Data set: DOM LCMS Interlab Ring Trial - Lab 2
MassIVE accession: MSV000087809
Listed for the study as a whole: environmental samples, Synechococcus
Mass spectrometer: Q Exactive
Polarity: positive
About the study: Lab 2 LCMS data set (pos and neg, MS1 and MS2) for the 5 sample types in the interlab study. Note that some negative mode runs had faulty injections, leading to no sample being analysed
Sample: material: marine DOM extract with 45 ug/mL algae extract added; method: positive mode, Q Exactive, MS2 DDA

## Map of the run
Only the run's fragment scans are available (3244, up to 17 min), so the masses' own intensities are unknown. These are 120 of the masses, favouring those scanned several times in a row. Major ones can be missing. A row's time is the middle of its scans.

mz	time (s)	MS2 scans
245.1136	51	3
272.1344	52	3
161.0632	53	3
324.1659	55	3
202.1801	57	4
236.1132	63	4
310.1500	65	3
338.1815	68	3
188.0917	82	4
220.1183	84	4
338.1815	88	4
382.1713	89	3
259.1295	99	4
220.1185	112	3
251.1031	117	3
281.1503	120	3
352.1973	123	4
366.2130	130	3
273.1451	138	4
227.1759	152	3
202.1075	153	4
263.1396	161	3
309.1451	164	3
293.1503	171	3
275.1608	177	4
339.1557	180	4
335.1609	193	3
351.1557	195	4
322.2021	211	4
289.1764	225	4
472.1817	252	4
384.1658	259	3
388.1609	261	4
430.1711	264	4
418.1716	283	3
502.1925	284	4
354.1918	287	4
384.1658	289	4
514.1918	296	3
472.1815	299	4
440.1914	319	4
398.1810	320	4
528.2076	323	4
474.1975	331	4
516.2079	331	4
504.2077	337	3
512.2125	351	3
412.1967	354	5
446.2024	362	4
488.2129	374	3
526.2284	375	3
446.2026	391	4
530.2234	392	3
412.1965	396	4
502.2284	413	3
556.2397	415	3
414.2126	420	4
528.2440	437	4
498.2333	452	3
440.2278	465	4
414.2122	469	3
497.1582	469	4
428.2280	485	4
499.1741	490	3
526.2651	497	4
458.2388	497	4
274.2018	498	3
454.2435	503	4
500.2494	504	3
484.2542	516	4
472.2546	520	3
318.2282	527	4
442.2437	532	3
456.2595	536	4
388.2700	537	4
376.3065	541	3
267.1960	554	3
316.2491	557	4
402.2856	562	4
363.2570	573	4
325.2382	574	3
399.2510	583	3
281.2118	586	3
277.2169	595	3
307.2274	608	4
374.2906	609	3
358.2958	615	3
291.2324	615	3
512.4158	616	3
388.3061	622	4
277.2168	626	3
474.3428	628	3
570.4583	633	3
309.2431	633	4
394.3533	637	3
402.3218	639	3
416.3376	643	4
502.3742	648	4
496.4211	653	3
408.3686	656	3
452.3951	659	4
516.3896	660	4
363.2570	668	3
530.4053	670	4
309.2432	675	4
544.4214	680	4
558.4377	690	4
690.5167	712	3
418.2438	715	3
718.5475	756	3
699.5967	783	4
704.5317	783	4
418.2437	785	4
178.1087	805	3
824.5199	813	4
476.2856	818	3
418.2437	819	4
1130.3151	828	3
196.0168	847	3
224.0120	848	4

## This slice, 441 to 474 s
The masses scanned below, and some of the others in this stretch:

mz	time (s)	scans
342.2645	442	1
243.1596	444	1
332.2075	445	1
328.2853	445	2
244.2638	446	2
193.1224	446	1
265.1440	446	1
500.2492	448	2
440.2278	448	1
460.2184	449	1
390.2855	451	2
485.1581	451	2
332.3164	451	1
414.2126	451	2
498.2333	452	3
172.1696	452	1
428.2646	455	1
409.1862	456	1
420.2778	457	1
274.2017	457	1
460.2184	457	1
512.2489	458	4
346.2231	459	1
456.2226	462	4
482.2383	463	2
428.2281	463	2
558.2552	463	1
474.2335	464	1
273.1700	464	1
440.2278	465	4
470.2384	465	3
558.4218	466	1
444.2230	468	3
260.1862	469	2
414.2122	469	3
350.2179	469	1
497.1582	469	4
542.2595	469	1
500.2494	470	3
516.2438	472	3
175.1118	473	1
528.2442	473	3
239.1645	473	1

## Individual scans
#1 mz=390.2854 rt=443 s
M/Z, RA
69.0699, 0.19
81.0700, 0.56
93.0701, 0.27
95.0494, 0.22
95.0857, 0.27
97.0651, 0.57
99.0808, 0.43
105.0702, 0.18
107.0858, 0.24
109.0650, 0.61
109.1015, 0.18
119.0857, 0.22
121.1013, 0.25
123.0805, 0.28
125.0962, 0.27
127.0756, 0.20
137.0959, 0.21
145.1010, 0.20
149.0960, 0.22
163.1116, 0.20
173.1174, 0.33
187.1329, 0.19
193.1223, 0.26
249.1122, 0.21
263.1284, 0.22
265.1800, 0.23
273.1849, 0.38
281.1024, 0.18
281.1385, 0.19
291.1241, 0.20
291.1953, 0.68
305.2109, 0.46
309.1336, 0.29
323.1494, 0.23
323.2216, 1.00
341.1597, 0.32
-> Ion C20H40NO6+, likely [M+NH4]+ of C20H36O6; structure open. Estimated probability 0.87.
Peaks: m/z 323.2216 C19H31O4+; m/z 305.2109 C19H29O3+; m/z 291.1953 C18H27O3+; m/z 273.1849 C18H25O2+; m/z 193.1223 C12H17O2+; m/z 187.1329 C10H19O3+; m/z 173.1174 C9H17O3+; m/z 163.1116 C11H15O+; m/z 149.0960 C10H13O+; m/z 145.1010 C11H13+; m/z 137.0959 C9H13O+; m/z 127.0756 C7H11O2+; m/z 125.0962 C8H13O+; m/z 121.1013 C9H13+; m/z 119.0857 C9H11+; m/z 109.1015 C8H13+; m/z 109.0650 C7H9O+; m/z 107.0858 C8H11+; m/z 105.0702 C8H9+; m/z 99.0808 C6H11O+; m/z 97.0651 C6H9O+; m/z 95.0857 C7H11+; m/z 95.0494 C6H7O+; m/z 93.0701 C7H9+; m/z 81.0700 C6H9+; m/z 69.0699 C5H9+

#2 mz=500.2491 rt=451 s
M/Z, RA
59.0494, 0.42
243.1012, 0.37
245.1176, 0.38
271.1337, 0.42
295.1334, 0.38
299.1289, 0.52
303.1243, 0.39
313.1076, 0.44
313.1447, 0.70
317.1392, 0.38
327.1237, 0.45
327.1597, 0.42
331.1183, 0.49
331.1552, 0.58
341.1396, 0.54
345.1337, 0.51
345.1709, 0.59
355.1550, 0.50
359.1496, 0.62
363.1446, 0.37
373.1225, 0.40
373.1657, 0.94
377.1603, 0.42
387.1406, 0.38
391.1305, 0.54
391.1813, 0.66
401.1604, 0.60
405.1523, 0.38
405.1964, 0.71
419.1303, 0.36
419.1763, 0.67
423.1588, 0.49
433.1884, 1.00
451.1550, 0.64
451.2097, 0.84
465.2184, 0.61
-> Ion formula probably C24H38NO10+. This scan alone may not settle the call. Some main peaks are unassigned, so the spectrum may be mixed.

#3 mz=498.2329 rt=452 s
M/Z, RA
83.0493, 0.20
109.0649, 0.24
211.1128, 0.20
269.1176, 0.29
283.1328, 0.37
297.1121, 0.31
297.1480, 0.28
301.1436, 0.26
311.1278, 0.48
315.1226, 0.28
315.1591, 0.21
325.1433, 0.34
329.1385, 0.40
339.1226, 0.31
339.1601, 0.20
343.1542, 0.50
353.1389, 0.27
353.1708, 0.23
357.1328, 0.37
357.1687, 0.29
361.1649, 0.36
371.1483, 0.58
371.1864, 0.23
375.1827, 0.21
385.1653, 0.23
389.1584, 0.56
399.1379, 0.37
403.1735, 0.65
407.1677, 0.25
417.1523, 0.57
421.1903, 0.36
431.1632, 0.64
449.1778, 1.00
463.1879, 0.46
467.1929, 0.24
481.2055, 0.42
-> Ion C24H36NO10+, likely [M+NH4]+ of C24H32O10; structure open.

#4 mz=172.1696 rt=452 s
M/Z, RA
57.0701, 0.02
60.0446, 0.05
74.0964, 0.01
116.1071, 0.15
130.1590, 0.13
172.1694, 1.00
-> [M+H]+ of C10H21NO, probably N,N-Dibutylacetamide, CCCCN(CCCC)C(C)=O. Estimated probability 0.71.
Ranked candidates for C10H21NO [M+H]+: N,N-Dibutylacetamide, CCCCN(CCCC)C(C)=O 71%; not listed 29%
Peaks: m/z 172.1694 C10H22NO+ (precursor); m/z 130.1590 C8H20N+ loss of C2H2O; m/z 116.1071 C6H14NO+ from *N(CCCC)C(C)=O; m/z 74.0964 C4H12N+ loss of C6H10O; m/z 60.0446 C2H6NO+; m/z 57.0701 C4H9+ from *CCCC

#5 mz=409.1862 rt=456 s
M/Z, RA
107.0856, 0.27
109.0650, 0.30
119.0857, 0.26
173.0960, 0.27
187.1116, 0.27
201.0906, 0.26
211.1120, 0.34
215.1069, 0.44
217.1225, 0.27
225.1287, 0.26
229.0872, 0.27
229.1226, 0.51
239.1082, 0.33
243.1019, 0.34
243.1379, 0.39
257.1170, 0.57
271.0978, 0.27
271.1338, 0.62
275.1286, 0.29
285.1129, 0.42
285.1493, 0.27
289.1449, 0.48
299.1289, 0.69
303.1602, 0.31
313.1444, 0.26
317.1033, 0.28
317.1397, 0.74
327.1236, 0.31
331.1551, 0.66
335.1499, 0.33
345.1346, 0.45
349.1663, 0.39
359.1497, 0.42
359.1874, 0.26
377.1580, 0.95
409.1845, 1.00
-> Ion C21H29O8+, likely [M+H]+ of C21H28O8; structure open. Estimated probability 0.91.
Peaks: m/z 409.1845 C21H29O8+ (precursor); m/z 359.1497 C20H23O6+; m/z 349.1663 C19H25O6+ loss of C2H4O2; m/z 345.1346 C19H21O6+; m/z 335.1499 C18H23O6+ loss of C3H6O2; m/z 331.1551 C19H23O5+ loss of C2H6O3; m/z 327.1236 C19H19O5+; m/z 317.1397 C18H21O5+ loss of C3H8O3; m/z 313.1444 C19H21O4+; m/z 303.1602 C18H23O4+; m/z 299.1289 C18H19O4+; m/z 289.1449 C17H21O4+; m/z 285.1493 C18H21O3+; m/z 275.1286 C16H19O4+; m/z 271.1338 C17H19O3+; m/z 257.1170 C16H17O3+; m/z 243.1379 C16H19O2+; m/z 243.1019 C15H15O3+; m/z 229.1226 C15H17O2+; m/z 217.1225 C14H17O2+; m/z 215.1069 C14H15O2+; m/z 211.1120 C15H15O+; m/z 201.0906 C13H13O2+; m/z 187.1116 C13H15O+; m/z 173.0960 C12H13O+; m/z 119.0857 C9H11+; m/z 109.0650 C7H9O+; m/z 107.0856 C8H11+

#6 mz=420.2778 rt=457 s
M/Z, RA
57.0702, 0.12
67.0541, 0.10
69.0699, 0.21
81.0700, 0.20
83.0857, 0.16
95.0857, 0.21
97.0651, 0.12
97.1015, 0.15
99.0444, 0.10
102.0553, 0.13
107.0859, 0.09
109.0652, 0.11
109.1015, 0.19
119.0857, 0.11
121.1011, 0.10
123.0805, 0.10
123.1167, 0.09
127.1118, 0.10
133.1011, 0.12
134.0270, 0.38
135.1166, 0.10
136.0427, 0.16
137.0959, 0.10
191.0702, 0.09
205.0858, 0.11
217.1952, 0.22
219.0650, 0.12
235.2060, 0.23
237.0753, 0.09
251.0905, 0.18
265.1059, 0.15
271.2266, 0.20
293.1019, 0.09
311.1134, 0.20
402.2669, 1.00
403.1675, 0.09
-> Ion formula probably C21H42NO5S+. Estimated probability 0.57.
Peaks: m/z 402.2669 C21H40NO4S+ loss of H2O; m/z 271.2266 C16H31O3+; m/z 235.2060 C16H27O+; m/z 217.1952 C16H25+; m/z 205.0858 C12H13O3+; m/z 191.0702 C11H11O3+; m/z 137.0959 C9H13O+; m/z 136.0427 C4H10NO2S+; m/z 135.1166 C10H15+; m/z 134.0270 C4H8NO2S+; m/z 133.1011 C10H13+; m/z 127.1118 C8H15O+; m/z 123.1167 C9H15+; m/z 121.1011 C9H13+; m/z 119.0857 C9H11+; m/z 109.1015 C8H13+; m/z 109.0652 C7H9O+; m/z 107.0859 C8H11+; m/z 102.0553 C4H8NO2+; m/z 99.0444 C5H7O2+; m/z 97.1015 C7H13+; m/z 97.0651 C6H9O+; m/z 95.0857 C7H11+; m/z 83.0857 C6H11+; m/z 81.0700 C6H9+; m/z 69.0699 C5H9+; m/z 67.0541 C5H7+; m/z 57.0702 C4H9+

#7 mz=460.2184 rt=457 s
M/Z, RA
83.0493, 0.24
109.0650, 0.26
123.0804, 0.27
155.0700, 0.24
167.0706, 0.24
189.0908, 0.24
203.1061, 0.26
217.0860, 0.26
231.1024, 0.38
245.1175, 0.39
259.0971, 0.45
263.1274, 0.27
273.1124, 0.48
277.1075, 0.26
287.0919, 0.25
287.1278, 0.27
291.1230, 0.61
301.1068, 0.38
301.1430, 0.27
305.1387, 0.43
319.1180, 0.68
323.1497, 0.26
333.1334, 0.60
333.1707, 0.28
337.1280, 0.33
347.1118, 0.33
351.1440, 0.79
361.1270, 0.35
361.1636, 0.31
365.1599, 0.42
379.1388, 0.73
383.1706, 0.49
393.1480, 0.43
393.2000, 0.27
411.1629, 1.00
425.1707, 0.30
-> Ion formula C21H34NO10+; adduct and structure open. Estimated probability 0.96.
Peaks: m/z 383.1706 C19H27O8+ loss of C2H7NO2; m/z 379.1388 C19H23O8+; m/z 365.1599 C19H25O7+; m/z 361.1636 C20H25O6+; m/z 361.1270 C19H21O7+; m/z 351.1440 C18H23O7+; m/z 347.1118 C18H19O7+; m/z 333.1707 C19H25O5+; m/z 333.1334 C18H21O6+; m/z 323.1497 C17H23O6+; m/z 301.1430 C18H21O4+; m/z 263.1274 C15H19O4+; m/z 245.1175 C15H17O3+; m/z 231.1024 C14H15O3+; m/z 217.0860 C13H13O3+; m/z 203.1061 C13H15O2+; m/z 189.0908 C12H13O2+; m/z 167.0706 C9H11O3+; m/z 155.0700 C8H11O3+; m/z 109.0650 C7H9O+; m/z 83.0493 C5H7O+

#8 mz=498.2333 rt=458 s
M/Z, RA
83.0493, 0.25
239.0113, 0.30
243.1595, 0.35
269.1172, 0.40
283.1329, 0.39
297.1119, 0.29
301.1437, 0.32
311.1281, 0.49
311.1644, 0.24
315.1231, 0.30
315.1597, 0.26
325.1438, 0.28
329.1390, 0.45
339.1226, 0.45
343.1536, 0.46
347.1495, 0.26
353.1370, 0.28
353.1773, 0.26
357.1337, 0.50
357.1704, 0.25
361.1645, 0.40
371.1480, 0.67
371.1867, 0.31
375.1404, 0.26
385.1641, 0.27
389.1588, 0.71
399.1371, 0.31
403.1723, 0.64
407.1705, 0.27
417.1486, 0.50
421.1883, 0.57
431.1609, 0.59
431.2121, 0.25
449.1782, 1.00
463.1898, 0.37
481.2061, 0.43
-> Ion C24H36NO10+, likely [M+NH4]+ of C24H32O10; structure open.

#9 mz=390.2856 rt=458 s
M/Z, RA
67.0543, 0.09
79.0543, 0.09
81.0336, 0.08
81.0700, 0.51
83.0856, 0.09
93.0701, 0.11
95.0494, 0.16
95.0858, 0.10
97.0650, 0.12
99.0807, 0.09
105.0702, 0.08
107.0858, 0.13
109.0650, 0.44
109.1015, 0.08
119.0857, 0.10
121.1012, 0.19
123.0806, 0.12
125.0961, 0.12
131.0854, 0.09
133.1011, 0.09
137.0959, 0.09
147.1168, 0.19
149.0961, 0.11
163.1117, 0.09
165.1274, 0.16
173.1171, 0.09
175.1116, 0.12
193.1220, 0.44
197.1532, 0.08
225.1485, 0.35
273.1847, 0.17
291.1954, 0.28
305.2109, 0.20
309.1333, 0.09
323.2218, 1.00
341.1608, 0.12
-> Ion C20H40NO6+, likely [M+NH4]+ of C20H36O6; structure open. Estimated probability 0.89.
Peaks: m/z 323.2218 C19H31O4+; m/z 305.2109 C19H29O3+; m/z 291.1954 C18H27O3+; m/z 273.1847 C18H25O2+; m/z 197.1532 C12H21O2+; m/z 193.1220 C12H17O2+; m/z 175.1116 C12H15O+; m/z 173.1171 C9H17O3+; m/z 165.1274 C11H17O+; m/z 163.1117 C11H15O+; m/z 149.0961 C10H13O+; m/z 147.1168 C11H15+; m/z 137.0959 C9H13O+; m/z 133.1011 C10H13+; m/z 131.0854 C10H11+; m/z 125.0961 C8H13O+; m/z 121.1012 C9H13+; m/z 119.0857 C9H11+; m/z 109.1015 C8H13+; m/z 109.0650 C7H9O+; m/z 107.0858 C8H11+; m/z 105.0702 C8H9+; m/z 99.0807 C6H11O+; m/z 97.0650 C6H9O+; m/z 95.0858 C7H11+; m/z 95.0494 C6H7O+; m/z 93.0701 C7H9+; m/z 83.0856 C6H11+; m/z 81.0700 C6H9+; m/z 81.0336 C5H5O+; m/z 79.0543 C6H7+; m/z 67.0543 C5H7+

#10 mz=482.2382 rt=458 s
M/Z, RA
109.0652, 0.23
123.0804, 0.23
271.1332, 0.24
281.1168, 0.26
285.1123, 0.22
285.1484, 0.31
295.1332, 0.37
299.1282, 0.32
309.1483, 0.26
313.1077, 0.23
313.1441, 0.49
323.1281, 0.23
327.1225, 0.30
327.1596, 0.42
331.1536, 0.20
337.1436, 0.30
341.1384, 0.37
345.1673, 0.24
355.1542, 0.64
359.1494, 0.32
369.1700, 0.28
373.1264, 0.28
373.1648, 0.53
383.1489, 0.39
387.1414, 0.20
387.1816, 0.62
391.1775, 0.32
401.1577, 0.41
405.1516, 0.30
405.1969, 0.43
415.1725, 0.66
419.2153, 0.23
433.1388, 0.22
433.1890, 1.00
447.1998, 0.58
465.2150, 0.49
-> Ion formula C24H36NO9+; adduct and structure open.

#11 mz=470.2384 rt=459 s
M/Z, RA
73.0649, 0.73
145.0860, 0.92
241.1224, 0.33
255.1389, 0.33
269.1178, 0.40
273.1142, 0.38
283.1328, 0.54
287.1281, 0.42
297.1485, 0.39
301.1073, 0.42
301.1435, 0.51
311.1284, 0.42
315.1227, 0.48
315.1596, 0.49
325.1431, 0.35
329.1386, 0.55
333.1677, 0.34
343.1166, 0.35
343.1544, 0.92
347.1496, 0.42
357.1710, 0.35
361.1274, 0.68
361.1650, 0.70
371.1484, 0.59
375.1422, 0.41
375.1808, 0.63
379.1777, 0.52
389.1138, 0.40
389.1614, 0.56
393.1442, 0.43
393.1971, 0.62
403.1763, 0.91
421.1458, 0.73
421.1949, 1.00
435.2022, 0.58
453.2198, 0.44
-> Ion formula C23H36NO9+; adduct and structure open.

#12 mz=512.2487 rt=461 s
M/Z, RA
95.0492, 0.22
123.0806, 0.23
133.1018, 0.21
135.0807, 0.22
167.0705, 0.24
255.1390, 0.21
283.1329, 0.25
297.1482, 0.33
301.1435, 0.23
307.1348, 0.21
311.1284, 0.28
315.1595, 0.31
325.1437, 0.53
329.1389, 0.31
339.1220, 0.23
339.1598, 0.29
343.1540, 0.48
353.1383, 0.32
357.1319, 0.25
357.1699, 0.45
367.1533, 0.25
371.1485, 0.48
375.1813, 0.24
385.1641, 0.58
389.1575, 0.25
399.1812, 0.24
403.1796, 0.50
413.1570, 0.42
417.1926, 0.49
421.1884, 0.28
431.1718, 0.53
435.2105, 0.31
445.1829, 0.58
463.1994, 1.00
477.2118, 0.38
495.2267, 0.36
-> Ion formula probably C25H38NO10+.

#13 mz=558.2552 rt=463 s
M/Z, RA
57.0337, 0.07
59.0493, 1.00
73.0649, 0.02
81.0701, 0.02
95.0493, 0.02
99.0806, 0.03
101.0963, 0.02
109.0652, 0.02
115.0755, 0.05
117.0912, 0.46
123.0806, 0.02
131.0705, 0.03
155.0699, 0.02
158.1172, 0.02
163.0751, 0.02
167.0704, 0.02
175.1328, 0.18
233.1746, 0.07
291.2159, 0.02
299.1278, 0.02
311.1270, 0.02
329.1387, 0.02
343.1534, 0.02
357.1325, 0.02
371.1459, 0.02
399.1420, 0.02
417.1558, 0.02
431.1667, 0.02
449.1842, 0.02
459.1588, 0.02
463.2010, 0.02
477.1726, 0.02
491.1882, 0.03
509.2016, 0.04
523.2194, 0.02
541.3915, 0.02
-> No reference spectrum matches. Formula: undetermined. By mass alone: 117.0912 C6H13O2+, 59.0493 C3H7O+, 57.0337 C3H5O+.

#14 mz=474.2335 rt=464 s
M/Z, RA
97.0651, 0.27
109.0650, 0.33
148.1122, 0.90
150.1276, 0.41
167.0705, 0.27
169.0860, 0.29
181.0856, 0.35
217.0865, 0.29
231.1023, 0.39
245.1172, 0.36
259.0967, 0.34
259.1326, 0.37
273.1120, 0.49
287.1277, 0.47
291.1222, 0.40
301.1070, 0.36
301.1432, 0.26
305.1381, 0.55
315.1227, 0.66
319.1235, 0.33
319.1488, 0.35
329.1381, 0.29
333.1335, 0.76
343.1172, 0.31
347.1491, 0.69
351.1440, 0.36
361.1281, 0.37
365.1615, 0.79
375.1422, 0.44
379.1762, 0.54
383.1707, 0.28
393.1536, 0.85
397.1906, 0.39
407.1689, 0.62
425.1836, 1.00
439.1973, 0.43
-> Ion formula probably C22H36NO10+. Estimated probability 0.69.
Peaks: m/z 439.1973 C22H31O9+ loss of H2O + NH3; m/z 407.1689 C21H27O8+; m/z 393.1536 C20H25O8+; m/z 383.1707 C19H27O8+ loss of C3H9NO2; m/z 379.1762 C20H27O7+; m/z 361.1281 C19H21O7+; m/z 347.1491 C19H23O6+; m/z 343.1172 C19H19O6+; m/z 329.1381 C19H21O5+; m/z 259.1326 C16H19O3+; m/z 259.0967 C15H15O4+; m/z 245.1172 C15H17O3+; m/z 231.1023 C14H15O3+; m/z 217.0865 C13H13O3+; m/z 181.0856 C10H13O3+; m/z 169.0860 C9H13O3+; m/z 167.0705 C9H11O3+; m/z 150.1276 C10H16N+; m/z 109.0650 C7H9O+; m/z 97.0651 C6H9O+

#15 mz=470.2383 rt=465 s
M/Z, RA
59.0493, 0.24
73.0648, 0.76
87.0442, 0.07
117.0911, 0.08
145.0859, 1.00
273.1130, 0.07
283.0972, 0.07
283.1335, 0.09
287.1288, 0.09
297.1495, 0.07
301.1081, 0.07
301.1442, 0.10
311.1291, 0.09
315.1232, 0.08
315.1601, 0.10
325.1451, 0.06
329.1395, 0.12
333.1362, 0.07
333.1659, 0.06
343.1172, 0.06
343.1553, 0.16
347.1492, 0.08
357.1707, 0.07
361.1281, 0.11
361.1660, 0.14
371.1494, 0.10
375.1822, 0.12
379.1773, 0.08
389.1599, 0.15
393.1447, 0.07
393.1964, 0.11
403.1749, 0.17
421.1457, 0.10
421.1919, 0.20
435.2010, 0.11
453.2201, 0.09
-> Ion C23H36NO9+, likely [M+NH4]+ of C23H32O9; structure open. Estimated probability 0.85.
Peaks: m/z 435.2010 C23H31O8+ loss of H2O + NH3; m/z 403.1749 C22H27O7+; m/z 389.1599 C21H25O7+; m/z 371.1494 C21H23O6+; m/z 361.1660 C20H25O6+; m/z 357.1707 C21H25O5+; m/z 343.1553 C20H23O5+; m/z 325.1451 C20H21O4+; m/z 145.0859 C7H13O3+; m/z 117.0911 C6H13O2+; m/z 87.0442 C4H7O2+; m/z 73.0648 C4H9O+; m/z 59.0493 C3H7O+

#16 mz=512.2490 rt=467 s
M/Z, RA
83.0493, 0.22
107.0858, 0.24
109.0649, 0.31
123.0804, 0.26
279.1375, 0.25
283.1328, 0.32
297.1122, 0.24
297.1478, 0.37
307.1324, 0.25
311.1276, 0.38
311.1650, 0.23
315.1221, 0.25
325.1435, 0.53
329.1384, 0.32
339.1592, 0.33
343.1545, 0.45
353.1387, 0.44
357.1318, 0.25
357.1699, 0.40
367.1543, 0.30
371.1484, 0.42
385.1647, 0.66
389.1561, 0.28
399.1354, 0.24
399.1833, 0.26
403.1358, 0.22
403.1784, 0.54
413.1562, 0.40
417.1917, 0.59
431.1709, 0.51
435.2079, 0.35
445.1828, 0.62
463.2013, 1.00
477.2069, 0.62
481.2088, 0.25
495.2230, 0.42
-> Ion formula C25H38NO10+; adduct and structure open. This scan alone may not settle the call.

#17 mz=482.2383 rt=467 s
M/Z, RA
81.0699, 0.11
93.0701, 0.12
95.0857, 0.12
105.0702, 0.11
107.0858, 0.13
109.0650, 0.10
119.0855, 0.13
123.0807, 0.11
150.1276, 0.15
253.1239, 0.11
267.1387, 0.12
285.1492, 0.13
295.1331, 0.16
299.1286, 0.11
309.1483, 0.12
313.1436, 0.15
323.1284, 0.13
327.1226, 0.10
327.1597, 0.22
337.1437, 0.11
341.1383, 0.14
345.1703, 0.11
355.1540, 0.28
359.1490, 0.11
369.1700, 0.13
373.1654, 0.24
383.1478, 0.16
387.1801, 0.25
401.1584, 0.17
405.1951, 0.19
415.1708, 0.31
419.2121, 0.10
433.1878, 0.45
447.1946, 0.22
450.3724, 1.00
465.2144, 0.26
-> Ion formula C24H36NO9+; adduct and structure open. This scan alone may not settle the call.

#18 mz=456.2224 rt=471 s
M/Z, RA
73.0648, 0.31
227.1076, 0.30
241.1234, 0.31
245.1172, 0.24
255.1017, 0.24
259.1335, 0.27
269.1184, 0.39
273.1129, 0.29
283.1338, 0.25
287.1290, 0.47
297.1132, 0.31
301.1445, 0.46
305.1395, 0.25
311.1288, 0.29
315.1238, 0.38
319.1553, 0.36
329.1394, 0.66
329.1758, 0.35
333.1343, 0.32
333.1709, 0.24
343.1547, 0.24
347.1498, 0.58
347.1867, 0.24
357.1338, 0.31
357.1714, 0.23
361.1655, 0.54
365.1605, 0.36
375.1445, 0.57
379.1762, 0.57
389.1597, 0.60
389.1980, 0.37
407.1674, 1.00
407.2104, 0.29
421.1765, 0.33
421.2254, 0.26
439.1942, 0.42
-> Ion C22H34NO9+, likely [M+NH4]+ of C22H30O9; structure open. Estimated probability 0.97.
Peaks: m/z 389.1597 C21H25O7+; m/z 379.1762 C20H27O7+ loss of C2H7NO2; m/z 375.1445 C20H23O7+; m/z 365.1605 C19H25O7+ loss of C3H9NO2; m/z 361.1655 C20H25O6+; m/z 357.1714 C21H25O5+; m/z 357.1338 C20H21O6+; m/z 347.1867 C20H27O5+; m/z 347.1498 C19H23O6+; m/z 343.1547 C20H23O5+; m/z 333.1709 C19H25O5+; m/z 329.1758 C20H25O4+; m/z 329.1394 C19H21O5+; m/z 319.1553 C18H23O5+; m/z 311.1288 C19H19O4+; m/z 305.1395 C17H21O5+; m/z 259.1335 C16H19O3+; m/z 245.1172 C15H17O3+; m/z 241.1234 C16H17O2+; m/z 227.1076 C15H15O2+; m/z 73.0648 C4H9O+

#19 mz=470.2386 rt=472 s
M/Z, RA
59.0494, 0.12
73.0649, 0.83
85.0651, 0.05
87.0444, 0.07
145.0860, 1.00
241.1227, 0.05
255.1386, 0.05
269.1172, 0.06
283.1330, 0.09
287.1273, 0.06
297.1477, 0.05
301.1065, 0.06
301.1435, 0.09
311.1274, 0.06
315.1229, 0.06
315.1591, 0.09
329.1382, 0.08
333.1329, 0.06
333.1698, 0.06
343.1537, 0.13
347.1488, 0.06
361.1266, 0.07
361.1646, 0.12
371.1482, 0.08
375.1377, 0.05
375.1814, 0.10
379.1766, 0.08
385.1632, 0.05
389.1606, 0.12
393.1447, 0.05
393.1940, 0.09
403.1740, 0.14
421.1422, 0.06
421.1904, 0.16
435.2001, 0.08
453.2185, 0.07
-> Ion C23H36NO9+, likely [M+NH4]+ of C23H32O9; structure open. Estimated probability 0.86.
Peaks: m/z 435.2001 C23H31O8+ loss of H2O + NH3; m/z 403.1740 C22H27O7+; m/z 389.1606 C21H25O7+; m/z 385.1632 C22H25O6+; m/z 379.1766 C20H27O7+ loss of C3H9NO2; m/z 375.1814 C21H27O6+; m/z 371.1482 C21H23O6+; m/z 361.1646 C20H25O6+; m/z 343.1537 C20H23O5+; m/z 333.1698 C19H25O5+; m/z 255.1386 C17H19O2+; m/z 241.1227 C16H17O2+; m/z 145.0860 C7H13O3+; m/z 87.0444 C4H7O2+; m/z 85.0651 C5H9O+; m/z 73.0649 C4H9O+; m/z 59.0494 C3H7O+

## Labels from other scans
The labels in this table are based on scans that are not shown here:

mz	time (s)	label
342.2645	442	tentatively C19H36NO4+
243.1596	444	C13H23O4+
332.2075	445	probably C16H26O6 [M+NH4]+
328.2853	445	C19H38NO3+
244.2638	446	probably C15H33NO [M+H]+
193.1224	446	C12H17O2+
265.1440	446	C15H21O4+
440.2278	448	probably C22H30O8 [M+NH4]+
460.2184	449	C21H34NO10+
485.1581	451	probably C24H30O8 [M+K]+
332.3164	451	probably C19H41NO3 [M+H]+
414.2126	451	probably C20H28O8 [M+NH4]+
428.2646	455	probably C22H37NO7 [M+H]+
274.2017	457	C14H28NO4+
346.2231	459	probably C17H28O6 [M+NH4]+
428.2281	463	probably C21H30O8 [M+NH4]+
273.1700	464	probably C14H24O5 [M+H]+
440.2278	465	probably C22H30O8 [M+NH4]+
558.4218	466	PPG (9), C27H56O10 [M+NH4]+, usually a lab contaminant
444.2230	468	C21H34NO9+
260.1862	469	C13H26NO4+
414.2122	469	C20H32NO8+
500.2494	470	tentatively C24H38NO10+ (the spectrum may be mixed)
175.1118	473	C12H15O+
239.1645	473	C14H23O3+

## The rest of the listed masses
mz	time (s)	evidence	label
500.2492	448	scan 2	tentatively C24H38NO10+ (the spectrum may be mixed)
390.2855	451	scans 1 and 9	probably C20H36O6 [M+NH4]+
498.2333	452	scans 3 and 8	probably C24H32O10 [M+NH4]+
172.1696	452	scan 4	likely N,N-Dibutylacetamide, C10H21NO [M+H]+, usually a lab contaminant
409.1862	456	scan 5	probably C21H28O8 [M+H]+
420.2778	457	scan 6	tentatively C21H42NO5S+
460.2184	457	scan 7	C21H34NO10+
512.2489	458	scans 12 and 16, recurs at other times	tentatively C25H38NO10+ (perhaps background, or a peak's tail)
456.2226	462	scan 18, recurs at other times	probably C22H30O9 [M+NH4]+ (perhaps background, or a peak's tail)
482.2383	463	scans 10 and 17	probably C24H36NO9+
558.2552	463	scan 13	unassigned
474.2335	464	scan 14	tentatively C22H36NO10+
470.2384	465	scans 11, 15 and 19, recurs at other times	probably C23H32O9 [M+NH4]+ (perhaps background, or a peak's tail)
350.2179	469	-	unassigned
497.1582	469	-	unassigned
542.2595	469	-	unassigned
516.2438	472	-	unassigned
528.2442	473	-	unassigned